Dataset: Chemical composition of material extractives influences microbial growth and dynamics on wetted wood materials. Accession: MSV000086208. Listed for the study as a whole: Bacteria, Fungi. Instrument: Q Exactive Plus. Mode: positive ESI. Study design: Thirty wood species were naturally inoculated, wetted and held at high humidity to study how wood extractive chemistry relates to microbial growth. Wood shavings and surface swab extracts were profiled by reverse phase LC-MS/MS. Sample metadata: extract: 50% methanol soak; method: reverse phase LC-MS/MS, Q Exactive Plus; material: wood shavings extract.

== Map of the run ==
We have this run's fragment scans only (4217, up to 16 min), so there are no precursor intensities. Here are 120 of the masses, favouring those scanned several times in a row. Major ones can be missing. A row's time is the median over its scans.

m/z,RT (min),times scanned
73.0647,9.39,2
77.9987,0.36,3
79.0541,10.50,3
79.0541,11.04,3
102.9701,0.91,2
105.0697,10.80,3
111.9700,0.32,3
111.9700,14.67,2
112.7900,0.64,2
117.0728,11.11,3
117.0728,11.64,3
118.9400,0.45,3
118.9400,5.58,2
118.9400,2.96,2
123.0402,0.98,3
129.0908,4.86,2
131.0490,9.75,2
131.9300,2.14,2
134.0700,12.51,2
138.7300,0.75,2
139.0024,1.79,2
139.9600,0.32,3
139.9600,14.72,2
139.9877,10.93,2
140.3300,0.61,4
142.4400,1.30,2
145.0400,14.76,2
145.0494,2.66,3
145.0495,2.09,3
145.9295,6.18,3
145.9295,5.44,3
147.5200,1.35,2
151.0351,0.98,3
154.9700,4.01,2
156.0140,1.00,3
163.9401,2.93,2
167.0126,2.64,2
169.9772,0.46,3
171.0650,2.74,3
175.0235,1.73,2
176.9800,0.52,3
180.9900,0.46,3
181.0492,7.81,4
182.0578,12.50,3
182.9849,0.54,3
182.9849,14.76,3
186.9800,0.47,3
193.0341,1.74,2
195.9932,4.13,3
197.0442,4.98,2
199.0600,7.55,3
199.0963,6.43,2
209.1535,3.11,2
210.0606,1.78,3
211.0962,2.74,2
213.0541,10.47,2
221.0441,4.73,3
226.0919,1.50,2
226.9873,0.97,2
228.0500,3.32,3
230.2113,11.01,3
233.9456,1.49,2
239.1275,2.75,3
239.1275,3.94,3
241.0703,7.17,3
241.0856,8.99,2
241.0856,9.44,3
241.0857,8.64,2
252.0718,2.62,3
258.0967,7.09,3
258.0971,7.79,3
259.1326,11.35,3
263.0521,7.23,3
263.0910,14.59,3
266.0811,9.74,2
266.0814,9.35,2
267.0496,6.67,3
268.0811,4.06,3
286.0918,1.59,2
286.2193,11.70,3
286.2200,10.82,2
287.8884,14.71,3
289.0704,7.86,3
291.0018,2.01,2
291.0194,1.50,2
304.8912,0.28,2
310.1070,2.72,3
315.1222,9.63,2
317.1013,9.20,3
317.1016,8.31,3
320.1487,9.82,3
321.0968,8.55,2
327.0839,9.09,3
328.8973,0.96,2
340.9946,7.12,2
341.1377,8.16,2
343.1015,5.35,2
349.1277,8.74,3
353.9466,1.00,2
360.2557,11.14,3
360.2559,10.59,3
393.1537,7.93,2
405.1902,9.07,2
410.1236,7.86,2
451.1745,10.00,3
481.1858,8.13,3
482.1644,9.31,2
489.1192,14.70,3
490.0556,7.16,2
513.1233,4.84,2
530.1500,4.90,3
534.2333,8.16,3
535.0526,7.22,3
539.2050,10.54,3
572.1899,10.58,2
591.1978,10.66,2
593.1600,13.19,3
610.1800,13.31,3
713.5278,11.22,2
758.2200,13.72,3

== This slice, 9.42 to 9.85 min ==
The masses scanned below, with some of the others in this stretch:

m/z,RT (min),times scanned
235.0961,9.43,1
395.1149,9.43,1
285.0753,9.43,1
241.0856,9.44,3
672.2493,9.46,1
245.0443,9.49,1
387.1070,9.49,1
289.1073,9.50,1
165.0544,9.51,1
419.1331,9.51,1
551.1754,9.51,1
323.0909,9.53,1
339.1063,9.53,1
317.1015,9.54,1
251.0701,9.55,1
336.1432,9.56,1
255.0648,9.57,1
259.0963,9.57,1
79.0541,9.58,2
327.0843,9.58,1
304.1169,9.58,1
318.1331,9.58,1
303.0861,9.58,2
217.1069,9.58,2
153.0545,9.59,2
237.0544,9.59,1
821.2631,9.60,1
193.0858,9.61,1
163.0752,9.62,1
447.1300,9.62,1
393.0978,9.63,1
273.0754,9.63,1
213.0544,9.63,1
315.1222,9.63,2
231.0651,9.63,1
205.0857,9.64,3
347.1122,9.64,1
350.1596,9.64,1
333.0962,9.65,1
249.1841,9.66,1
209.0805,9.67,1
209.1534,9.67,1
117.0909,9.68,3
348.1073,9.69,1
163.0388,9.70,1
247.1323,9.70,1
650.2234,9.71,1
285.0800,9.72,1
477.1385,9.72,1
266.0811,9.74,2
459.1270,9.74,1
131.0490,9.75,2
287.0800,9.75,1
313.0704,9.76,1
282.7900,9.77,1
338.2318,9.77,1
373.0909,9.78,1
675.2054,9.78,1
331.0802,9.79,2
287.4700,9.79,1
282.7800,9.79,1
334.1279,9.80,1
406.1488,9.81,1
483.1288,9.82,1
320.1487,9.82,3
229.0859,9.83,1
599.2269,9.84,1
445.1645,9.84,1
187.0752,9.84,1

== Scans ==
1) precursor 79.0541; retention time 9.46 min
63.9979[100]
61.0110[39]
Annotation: Ion formula probably C6H7+. Possibly formed in the source.

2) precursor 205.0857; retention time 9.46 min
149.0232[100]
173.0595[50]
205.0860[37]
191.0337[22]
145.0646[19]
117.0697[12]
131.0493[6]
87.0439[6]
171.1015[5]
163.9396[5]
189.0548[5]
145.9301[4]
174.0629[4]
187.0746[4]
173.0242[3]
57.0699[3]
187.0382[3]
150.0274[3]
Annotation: Ion formula probably C12H13O3+. Possibly formed in the source.
Peaks:
- 87.0439: C4H7O2+
- 117.0697: C9H9+ loss of C3H4O3
- 131.0493: C9H7O+ loss of C3H6O2
- 145.0646: C10H9O+ loss of C2H4O2
- 149.0232: C8H5O3+ loss of C4H8
- 173.0595: C11H9O2+ loss of CH4O
- 189.0548: C11H9O3+ loss of CH4
- 205.0860: precursor

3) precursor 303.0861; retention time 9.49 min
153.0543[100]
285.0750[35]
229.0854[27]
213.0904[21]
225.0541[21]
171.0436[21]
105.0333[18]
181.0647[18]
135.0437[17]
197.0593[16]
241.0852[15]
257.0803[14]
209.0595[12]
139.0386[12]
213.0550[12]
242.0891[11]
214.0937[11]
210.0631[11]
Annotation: Likely formula C16H14O6 ([M+H]+, ion C16H15O6+).
Peaks:
- 105.0333: C7H5O+
- 135.0437: C8H7O2+
- 139.0386: C7H7O3+
- 153.0543: C8H9O3+
- 171.0436: C11H7O2+
- 181.0647: C13H9O+
- 197.0593: C13H9O2+
- 209.0595: C14H9O2+ loss of C2H6O4
- 213.0550: C13H9O3+ loss of C3H6O3
- 213.0904: C14H13O2+ loss of C2H2O4
- 225.0541: C14H9O3+ loss of C2H6O3
- 229.0854: C14H13O3+ loss of C2H2O3
- 241.0852: C15H13O3+ loss of CH2O3
- 257.0803: C15H13O4+ loss of CH2O2
- 285.0750: C16H13O5+ loss of H2O

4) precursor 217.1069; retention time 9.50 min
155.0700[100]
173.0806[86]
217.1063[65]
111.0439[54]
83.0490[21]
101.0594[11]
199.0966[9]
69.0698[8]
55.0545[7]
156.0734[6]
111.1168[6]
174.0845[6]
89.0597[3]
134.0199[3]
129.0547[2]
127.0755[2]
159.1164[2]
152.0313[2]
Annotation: [M+H]+ of C10H16O5; best candidate, uncertain: Lactone G (AA-DEG), O=C1CCCCC(=O)OCCOCCO1.
Ranked candidates:
- Lactone G (AA-DEG), O=C1CCCCC(=O)OCCOCCO1 as [M+H]+: 66%
- bis(2-hydroxyethyl) hexanedioate, O=C(CCCCC(=O)OCCO)OCCO as [M+H-H2O]+: 7%
- 6-[2-(2-hydroxyethoxy)ethoxy]-6-oxohexanoic acid, O=C(O)CCCCC(=O)OCCOCCO as [M+H-H2O]+: 6%
- none of these: 21%
Peaks:
- 55.0545: C4H7+
- 69.0698: C5H9+
- 83.0490: C5H7O+
- 101.0594: C5H9O2+
- 111.0439: C6H7O2+
- 111.1168: C8H15+
- 155.0700: C8H11O3+ loss of C2H6O2
- 173.0806: C8H13O4+ loss of C2H4O
- 199.0966: C10H15O4+ loss of H2O
- 217.1063: precursor

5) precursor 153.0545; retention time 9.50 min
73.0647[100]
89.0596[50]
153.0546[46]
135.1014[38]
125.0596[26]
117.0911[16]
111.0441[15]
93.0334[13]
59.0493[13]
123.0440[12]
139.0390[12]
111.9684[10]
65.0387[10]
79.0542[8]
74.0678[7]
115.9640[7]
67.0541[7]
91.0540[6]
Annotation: The ion is C8H9O3+.

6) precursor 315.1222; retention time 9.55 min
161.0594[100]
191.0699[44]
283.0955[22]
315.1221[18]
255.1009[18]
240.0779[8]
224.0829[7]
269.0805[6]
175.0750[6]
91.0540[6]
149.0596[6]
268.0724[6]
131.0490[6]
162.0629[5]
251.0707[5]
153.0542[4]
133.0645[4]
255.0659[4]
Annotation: The ion is C18H19O5+.
Peaks:
- 91.0540: C7H7+
- 131.0490: C9H7O+
- 133.0645: C9H9O+
- 149.0596: C9H9O2+
- 153.0542: C8H9O3+
- 161.0594: C10H9O2+
- 175.0750: C11H11O2+
- 191.0699: C11H11O3+
- 251.0707: C16H11O3+
- 255.1009: C16H15O3+ loss of C2H4O2
- 269.0805: C16H13O4+ loss of C2H6O
- 283.0955: C17H15O4+ loss of CH4O
- 315.1221: precursor

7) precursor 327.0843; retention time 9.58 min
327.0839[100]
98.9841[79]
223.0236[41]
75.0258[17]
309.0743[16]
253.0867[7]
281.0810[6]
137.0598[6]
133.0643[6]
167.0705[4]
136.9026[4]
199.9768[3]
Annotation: Ion formula probably C18H15O6+. This scan alone may not settle the call.

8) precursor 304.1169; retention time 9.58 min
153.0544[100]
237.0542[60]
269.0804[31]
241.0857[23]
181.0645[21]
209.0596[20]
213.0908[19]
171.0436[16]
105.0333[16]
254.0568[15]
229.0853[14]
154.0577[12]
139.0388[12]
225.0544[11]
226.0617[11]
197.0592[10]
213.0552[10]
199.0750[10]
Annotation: Ion formula probably C16H18NO5+.
Peaks:
- 105.0333: C7H5O+
- 139.0388: C7H7O3+
- 153.0544: C8H9O3+
- 171.0436: C11H7O2+
- 181.0645: C13H9O+
- 197.0592: C13H9O2+
- 199.0750: C13H11O2+
- 209.0596: C14H9O2+
- 213.0552: C13H9O3+ loss of C3H9NO2
- 213.0908: C14H13O2+ loss of C2H5NO3
- 225.0544: C14H9O3+
- 229.0853: C14H13O3+ loss of C2H5NO2
- 237.0542: C15H9O3+
- 241.0857: C15H13O3+ loss of CH5NO2
- 269.0804: C16H13O4+ loss of H2O + NH3

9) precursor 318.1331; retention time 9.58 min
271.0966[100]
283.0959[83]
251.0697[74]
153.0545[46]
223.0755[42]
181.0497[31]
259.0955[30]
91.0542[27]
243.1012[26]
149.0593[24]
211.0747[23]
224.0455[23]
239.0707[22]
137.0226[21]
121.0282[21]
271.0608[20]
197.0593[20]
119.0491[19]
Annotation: Ion formula probably C17H20NO5+.
Peaks:
- 91.0542: C7H7+
- 119.0491: C8H7O+
- 121.0282: C7H5O2+
- 137.0226: C7H5O3+
- 149.0593: C9H9O2+
- 153.0545: C8H9O3+
- 181.0497: C9H9O4+
- 197.0593: C13H9O2+
- 211.0747: C14H11O2+
- 223.0755: C15H11O2+
- 239.0707: C15H11O3+
- 243.1012: C15H15O3+ loss of C2H5NO2
- 251.0697: C16H11O3+
- 259.0955: C15H15O4+ loss of C2H5NO
- 271.0966: C16H15O4+ loss of CH5NO
- 283.0959: C17H15O4+ loss of H2O + NH3

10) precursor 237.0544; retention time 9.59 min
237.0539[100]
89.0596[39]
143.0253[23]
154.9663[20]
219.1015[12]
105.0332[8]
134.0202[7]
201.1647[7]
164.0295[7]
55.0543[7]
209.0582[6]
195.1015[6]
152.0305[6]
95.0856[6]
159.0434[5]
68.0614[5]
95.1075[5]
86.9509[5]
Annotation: Ion formula probably C15H9O3+. This ion alone may not settle the call.

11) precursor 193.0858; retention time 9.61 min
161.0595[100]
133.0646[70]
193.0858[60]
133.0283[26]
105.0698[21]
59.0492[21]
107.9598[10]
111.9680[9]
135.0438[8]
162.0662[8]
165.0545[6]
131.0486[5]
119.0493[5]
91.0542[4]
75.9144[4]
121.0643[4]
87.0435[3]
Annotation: The ion is C11H13O3+. Likely class: Phenols.
Peaks:
- 59.0492: C3H7O+
- 91.0542: C7H7+
- 105.0698: C8H9+ loss of C3H4O3
- 119.0493: C8H7O+ loss of C3H6O2
- 131.0486: C9H7O+ loss of C2H6O2
- 133.0283: C8H5O2+ loss of C3H8O
- 133.0646: C9H9O+ loss of C2H4O2
- 135.0438: C8H7O2+ loss of C3H6O
- 161.0595: C10H9O2+ loss of CH4O
- 165.0545: C9H9O3+ loss of C2H4
- 193.0858: precursor

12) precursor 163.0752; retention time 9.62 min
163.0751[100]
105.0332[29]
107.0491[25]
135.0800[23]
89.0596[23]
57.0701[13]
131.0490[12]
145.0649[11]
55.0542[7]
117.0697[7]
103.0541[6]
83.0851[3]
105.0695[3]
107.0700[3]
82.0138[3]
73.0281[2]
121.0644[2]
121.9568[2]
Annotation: The ion is C10H11O2+. Possibly formed in the source.
Peaks:
- 55.0542: C4H7+
- 73.0281: C3H5O2+ loss of C7H6
- 103.0541: C8H7+ loss of C2H4O2
- 105.0332: C7H5O+ loss of C3H6O
- 105.0695: C8H9+ loss of C2H2O2
- 107.0491: C7H7O+ loss of C3H4O
- 117.0697: C9H9+ loss of CH2O2
- 121.0644: C8H9O+ loss of C2H2O
- 131.0490: C9H7O+ loss of CH4O
- 135.0800: C9H11O+ loss of CO
- 145.0649: C10H9O+ loss of H2O
- 163.0751: precursor

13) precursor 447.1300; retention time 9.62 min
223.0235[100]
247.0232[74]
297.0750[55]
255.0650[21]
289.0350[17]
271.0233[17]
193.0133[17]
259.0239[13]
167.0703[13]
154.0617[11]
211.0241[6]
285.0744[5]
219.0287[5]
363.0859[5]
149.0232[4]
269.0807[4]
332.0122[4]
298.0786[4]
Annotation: Ion formula probably C22H23O10+.
Peaks:
- 167.0703: C9H11O3+
- 193.0133: C9H5O5+
- 211.0241: C9H7O6+
- 219.0287: C11H7O5+
- 223.0235: C10H7O6+
- 247.0232: C12H7O6+
- 255.0650: C15H11O4+
- 259.0239: C13H7O6+
- 285.0744: C16H13O5+
- 289.0350: C14H9O7+
- 297.0750: C17H13O5+
- 363.0859: C21H15O6+

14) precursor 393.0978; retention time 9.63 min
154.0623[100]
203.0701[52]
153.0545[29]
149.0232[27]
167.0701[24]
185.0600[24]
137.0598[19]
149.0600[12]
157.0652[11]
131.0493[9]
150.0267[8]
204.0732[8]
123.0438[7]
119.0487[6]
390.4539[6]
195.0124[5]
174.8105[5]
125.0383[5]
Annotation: Ion formula probably C20H18NaO7+. This ion alone may not settle the call.
Peaks:
- 119.0487: C8H7O+
- 123.0438: C7H7O2+
- 131.0493: C9H7O+
- 137.0598: C8H9O2+
- 149.0232: C8H5O3+
- 149.0600: C9H9O2+
- 153.0545: C8H9O3+
- 157.0652: C11H9O+
- 167.0701: C9H11O3+
- 185.0600: C12H9O2+
- 203.0701: C12H11O3+

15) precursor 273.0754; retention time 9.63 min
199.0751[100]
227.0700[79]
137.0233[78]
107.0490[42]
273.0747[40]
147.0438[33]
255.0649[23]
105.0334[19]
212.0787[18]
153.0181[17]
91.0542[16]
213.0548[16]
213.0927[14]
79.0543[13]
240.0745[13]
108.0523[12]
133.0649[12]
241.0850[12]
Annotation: Likely formula C15H12O5 ([M+H]+, ion C15H13O5+).
Ranked candidates for C15H12O5 [M+H]+:
- Garbanzol, O=C1c2ccc(O)cc2OC(c2ccc(O)cc2)C1O: 49%
- O=C1c2ccc(O)cc2OC1(O)Cc1ccc(O)cc1: 7%
- Pinobanksin, O=C1c2c(O)cc(O)cc2OC(c2ccccc2)C1O: 3%
- 2,7,4'-trihydroxyisoflavanone, O=C1c2ccc(O)cc2OC(O)C1c1ccc(O)cc1: 3%
- none of these: 38%
Peaks:
- 79.0543: C6H7+
- 91.0542: C7H7+
- 105.0334: C7H5O+
- 107.0490: C7H7O+
- 133.0649: C9H9O+
- 137.0233: C7H5O3+
- 147.0438: C9H7O2+
- 153.0181: C7H5O4+
- 199.0751: C13H11O2+ loss of C2H2O3
- 213.0548: C13H9O3+ loss of C2H4O2
- 227.0700: C14H11O3+ loss of CH2O2
- 255.0649: C15H11O4+ loss of H2O
- 273.0747: precursor

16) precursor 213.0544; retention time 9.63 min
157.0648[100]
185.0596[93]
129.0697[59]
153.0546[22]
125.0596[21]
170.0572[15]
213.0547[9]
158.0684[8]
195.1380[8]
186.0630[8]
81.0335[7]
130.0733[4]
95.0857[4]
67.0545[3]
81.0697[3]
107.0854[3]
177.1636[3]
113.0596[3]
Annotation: The ion is C13H9O3+.
Peaks:
- 81.0335: C5H5O+
- 129.0697: C10H9+ loss of C3O3
- 157.0648: C11H9O+ loss of C2O2
- 185.0596: C12H9O2+ loss of CO
- 213.0547: precursor

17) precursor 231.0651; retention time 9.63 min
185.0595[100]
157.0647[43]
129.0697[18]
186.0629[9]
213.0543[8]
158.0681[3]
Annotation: The ion is C11H12NaO4+. This ion alone may not settle the call.

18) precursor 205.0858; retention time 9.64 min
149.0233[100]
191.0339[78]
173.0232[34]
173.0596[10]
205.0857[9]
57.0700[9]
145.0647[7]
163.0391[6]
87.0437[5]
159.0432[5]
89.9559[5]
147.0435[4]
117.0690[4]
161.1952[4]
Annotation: Ion formula probably C12H13O3+.

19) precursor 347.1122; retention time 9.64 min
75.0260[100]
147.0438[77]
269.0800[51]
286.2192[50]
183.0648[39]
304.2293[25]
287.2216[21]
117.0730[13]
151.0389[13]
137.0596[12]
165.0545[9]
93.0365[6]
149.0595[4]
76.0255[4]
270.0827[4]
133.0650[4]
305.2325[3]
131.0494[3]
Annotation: Ion formula probably C18H19O7+. This scan alone may not settle the call. Much of the strong signal is not assigned to this ion.

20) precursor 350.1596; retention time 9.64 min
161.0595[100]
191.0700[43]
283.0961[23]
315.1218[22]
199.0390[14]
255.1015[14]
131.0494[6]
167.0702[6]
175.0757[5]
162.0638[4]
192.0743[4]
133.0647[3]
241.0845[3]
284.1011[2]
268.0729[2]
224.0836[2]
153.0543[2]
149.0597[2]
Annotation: Likely formula C18H20O6 ([M+NH4]+, ion C18H24NO6+).
Peaks:
- 131.0494: C9H7O+
- 161.0595: C10H9O2+
- 167.0702: C9H11O3+
- 175.0757: C11H11O2+
- 191.0700: C11H11O3+
- 255.1015: C16H15O3+
- 283.0961: C17H15O4+
- 315.1218: C18H19O5+ loss of H2O + NH3

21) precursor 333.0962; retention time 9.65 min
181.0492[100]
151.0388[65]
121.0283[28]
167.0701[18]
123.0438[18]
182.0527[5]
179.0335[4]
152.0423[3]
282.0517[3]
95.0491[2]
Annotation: Likely formula C17H16O7 ([M+H]+, ion C17H17O7+).
Peaks:
- 121.0283: C7H5O2+
- 123.0438: C7H7O2+
- 151.0388: C8H7O3+
- 167.0701: C9H11O3+
- 179.0335: C9H7O4+
- 181.0492: C9H9O4+

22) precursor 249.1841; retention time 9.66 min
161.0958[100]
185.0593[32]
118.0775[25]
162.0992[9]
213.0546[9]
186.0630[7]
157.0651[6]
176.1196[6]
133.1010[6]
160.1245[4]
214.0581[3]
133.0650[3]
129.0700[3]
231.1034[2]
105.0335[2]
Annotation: Likely formula C16H24O2 ([M+H]+, ion C16H25O2+).
Peaks:
- 133.1010: C10H13+
- 161.0958: C11H13O+ loss of C5H12O

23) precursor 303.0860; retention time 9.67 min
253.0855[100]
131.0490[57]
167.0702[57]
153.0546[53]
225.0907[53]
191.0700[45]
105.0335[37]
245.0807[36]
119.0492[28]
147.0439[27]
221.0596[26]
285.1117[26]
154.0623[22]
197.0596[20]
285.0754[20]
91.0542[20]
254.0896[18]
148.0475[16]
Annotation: Likely formula C16H14O6 ([M+H]+, ion C16H15O6+).
Ranked candidates for C16H14O6 [M+H]+:
- Hematoxylin, Oc1cc2c(cc1O)C1c3ccc(O)c(O)c3OCC1(O)C2: 12%
- Nanaomycin A, CC1OC(CC(=O)O)CC2=C1C(=O)c1c(O)cccc1C2=O: 5%
- 4'-Methoxy-2',3,7-trihydroxyisoflavanone, COc1ccc(C2(O)COc3cc(O)ccc3C2=O)c(O)c1: 4%
- Oc1ccc2c(c1)OCC21Cc2cc(O)c(O)cc2C(O)O1: 4%
- Pterocarpadiol B, COc1ccc2c(c1)OC1C3(O)C=CC(=O)C=C3OCC21O: 3%
- none of these: 72%
Peaks:
- 91.0542: C7H7+
- 105.0335: C7H5O+
- 119.0492: C8H7O+
- 131.0490: C9H7O+
- 147.0439: C9H7O2+
- 153.0546: C8H9O3+
- 167.0702: C9H11O3+
- 191.0700: C11H11O3+
- 197.0596: C13H9O2+
- 221.0596: C15H9O2+
- 225.0907: C15H13O2+ loss of CH2O4
- 245.0807: C14H13O4+ loss of C2H2O2
- 285.0754: C16H13O5+ loss of H2O

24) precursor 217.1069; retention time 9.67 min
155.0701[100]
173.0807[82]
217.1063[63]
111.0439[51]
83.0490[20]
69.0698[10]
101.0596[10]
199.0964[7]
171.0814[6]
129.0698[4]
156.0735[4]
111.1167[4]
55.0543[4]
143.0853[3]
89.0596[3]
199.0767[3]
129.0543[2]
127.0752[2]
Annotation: [M+H]+ of C10H16O5; best candidate, uncertain: Lactone G (AA-DEG), O=C1CCCCC(=O)OCCOCCO1.
Ranked candidates:
- Lactone G (AA-DEG), O=C1CCCCC(=O)OCCOCCO1 as [M+H]+: 66%
- bis(2-hydroxyethyl) hexanedioate, O=C(CCCCC(=O)OCCO)OCCO as [M+H-H2O]+: 7%
- 6-[2-(2-hydroxyethoxy)ethoxy]-6-oxohexanoic acid, O=C(O)CCCCC(=O)OCCOCCO as [M+H-H2O]+: 6%
- none of these: 21%
Peaks:
- 69.0698: C5H9+
- 83.0490: C5H7O+
- 101.0596: C5H9O2+
- 111.0439: C6H7O2+
- 155.0701: C8H11O3+ loss of C2H6O2
- 173.0807: C8H13O4+ loss of C2H4O
- 199.0964: C10H15O4+ loss of H2O
- 217.1063: precursor

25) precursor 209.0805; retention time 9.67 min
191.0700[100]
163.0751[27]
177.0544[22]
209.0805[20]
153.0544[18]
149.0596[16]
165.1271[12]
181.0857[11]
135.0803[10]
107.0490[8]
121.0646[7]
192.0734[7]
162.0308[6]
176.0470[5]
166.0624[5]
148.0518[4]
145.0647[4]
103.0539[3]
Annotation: Likely formula C11H12O4 ([M+H]+, ion C11H13O4+). Likely class: Benzopyrans.
Peaks:
- 107.0490: C7H7O+
- 121.0646: C8H9O+ loss of C3H4O3
- 135.0803: C9H11O+ loss of C2H2O3
- 149.0596: C9H9O2+ loss of C2H4O2
- 153.0544: C8H9O3+ loss of C3H4O
- 163.0751: C10H11O2+ loss of CH2O2
- 177.0544: C10H9O3+ loss of CH4O
- 181.0857: C10H13O3+ loss of CO
- 191.0700: C11H11O3+ loss of H2O
- 209.0805: precursor

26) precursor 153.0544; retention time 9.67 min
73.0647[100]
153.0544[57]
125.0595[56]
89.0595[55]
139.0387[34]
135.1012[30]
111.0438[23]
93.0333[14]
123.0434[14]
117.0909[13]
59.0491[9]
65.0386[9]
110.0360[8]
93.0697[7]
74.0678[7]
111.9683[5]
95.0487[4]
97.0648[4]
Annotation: The ion is C8H9O3+.

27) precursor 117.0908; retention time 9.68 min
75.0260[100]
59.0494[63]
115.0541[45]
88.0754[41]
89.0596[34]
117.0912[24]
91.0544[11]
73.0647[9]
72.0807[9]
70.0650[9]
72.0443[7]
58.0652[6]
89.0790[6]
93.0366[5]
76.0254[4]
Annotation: Ion formula probably C6H13O2+.

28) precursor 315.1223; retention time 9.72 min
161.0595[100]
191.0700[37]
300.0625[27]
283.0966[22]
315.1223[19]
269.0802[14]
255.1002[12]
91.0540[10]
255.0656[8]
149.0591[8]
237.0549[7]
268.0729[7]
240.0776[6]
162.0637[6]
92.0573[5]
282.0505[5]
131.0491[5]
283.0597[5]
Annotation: Elutes with scan 20, and the two masses fit one molecule, C18H20O6, as [M+NH4]+ there and [M+H-H2O]+ here. So this ion is probably C18H19O5+.
Peaks:
- 91.0540: C7H7+
- 131.0491: C9H7O+
- 149.0591: C9H9O2+
- 161.0595: C10H9O2+
- 191.0700: C11H11O3+
- 237.0549: C15H9O3+
- 255.0656: C15H11O4+ loss of C3H8O
- 255.1002: C16H15O3+ loss of C2H4O2
- 269.0802: C16H13O4+ loss of C2H6O
- 283.0966: C17H15O4+ loss of CH4O
- 315.1223: precursor

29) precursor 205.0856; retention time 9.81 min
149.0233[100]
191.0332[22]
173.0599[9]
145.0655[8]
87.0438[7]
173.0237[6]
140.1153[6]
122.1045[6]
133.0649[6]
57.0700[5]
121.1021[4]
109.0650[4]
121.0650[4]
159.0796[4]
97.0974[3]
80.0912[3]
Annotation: The ion is C12H13O3+.
Ranked candidates for C12H14O4 [M+H-H2O]+:
- Diethyl phthalate, CCOC(=O)c1ccccc1C(=O)OCC: 13%
- Monobutyl phthalate, CCCCOC(=O)c1ccccc1C(=O)O: 4%
- none of these: 83%
Peaks:
- 57.0700: C4H9+
- 87.0438: C4H7O2+
- 109.0650: C7H9O+ loss of C5H4O2
- 121.0650: C8H9O+ loss of C4H4O2
- 121.1021: C9H13+ loss of C3O3
- 133.0649: C9H9O+ loss of C3H4O2
- 145.0655: C10H9O+ loss of C2H4O2
- 149.0233: C8H5O3+ loss of C4H8
- 173.0599: C11H9O2+ loss of CH4O

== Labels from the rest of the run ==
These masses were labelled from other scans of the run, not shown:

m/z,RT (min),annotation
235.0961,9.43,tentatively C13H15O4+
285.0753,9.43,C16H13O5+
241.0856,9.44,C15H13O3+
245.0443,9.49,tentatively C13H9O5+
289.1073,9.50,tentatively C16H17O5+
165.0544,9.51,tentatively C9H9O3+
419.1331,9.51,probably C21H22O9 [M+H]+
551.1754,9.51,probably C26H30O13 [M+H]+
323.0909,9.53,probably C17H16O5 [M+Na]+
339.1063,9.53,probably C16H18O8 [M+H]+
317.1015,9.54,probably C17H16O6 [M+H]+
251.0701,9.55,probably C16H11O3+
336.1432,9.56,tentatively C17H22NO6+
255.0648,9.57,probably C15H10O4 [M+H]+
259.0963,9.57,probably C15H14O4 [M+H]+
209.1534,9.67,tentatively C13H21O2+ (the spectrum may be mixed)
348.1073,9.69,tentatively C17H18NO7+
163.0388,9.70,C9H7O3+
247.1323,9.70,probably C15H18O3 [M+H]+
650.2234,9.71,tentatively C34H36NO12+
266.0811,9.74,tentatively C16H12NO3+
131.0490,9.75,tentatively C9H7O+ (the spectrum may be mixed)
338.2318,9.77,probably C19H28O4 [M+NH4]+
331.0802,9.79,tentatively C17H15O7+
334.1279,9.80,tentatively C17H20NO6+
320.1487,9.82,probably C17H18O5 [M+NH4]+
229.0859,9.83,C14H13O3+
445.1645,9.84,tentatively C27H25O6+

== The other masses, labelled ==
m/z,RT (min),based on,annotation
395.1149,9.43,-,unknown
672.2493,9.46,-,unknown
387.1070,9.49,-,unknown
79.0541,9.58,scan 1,tentatively C6H7+
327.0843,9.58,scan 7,tentatively C18H15O6+
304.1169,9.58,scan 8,tentatively C16H18NO5+
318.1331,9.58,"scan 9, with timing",probably [M+NH4]+ of the molecule that gives 323.0909 (C17H16O5)
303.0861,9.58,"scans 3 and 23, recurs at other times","probably C16H14O6 [M+H]+ (perhaps background, or a peak's tail)"
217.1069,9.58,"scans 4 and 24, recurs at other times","tentatively Lactone G (AA-DEG), C10H16O5 [M+H]+, usually a lab contaminant (perhaps background, or a peak's tail)"
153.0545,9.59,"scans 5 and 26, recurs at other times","probably C8H9O3+ (perhaps background, or a peak's tail)"
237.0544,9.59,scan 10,tentatively C15H9O3+
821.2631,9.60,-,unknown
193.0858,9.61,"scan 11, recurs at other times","C11H13O3+ (perhaps background, or a peak's tail)"
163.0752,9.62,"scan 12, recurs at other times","C10H11O2+ (perhaps background, or a peak's tail)"
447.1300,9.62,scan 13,tentatively C22H23O10+
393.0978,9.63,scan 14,tentatively C20H18NaO7+
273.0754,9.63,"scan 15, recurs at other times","probably C15H12O5 [M+H]+ (perhaps background, or a peak's tail)"
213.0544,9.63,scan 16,C13H9O3+
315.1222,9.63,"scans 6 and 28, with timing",probably [M+H-H2O]+ of the molecule that gives 350.1596 (C18H20O6)
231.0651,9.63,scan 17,probably C11H12NaO4+
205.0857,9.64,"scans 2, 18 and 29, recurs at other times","tentatively C12H13O3+ (perhaps background, or a peak's tail)"
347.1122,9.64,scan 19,tentatively C18H19O7+ (the spectrum may be mixed)
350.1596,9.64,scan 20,probably C18H20O6 [M+NH4]+
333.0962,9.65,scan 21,probably C17H16O7 [M+H]+
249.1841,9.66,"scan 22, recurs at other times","probably C16H24O2 [M+H]+ (perhaps background, or a peak's tail)"
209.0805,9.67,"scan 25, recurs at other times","probably C11H12O4 [M+H]+ (perhaps background, or a peak's tail)"
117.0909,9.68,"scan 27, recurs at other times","tentatively C6H13O2+ (perhaps background, or a peak's tail)"
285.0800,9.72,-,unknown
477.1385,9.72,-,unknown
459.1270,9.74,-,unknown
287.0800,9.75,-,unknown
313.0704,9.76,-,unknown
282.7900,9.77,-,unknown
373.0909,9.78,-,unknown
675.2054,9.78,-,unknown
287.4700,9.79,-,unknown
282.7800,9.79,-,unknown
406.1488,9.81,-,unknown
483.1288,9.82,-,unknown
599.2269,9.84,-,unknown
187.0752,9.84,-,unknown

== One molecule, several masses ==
- At 9.53 min, 2 masses probably come from one molecule, C17H16O5: 323.0909 [M+Na]+ and 318.1331 [M+NH4]+.
- At 9.64 min, 2 masses probably come from one molecule, C18H20O6: 350.1596 [M+NH4]+ and 315.1222 [M+H-H2O]+.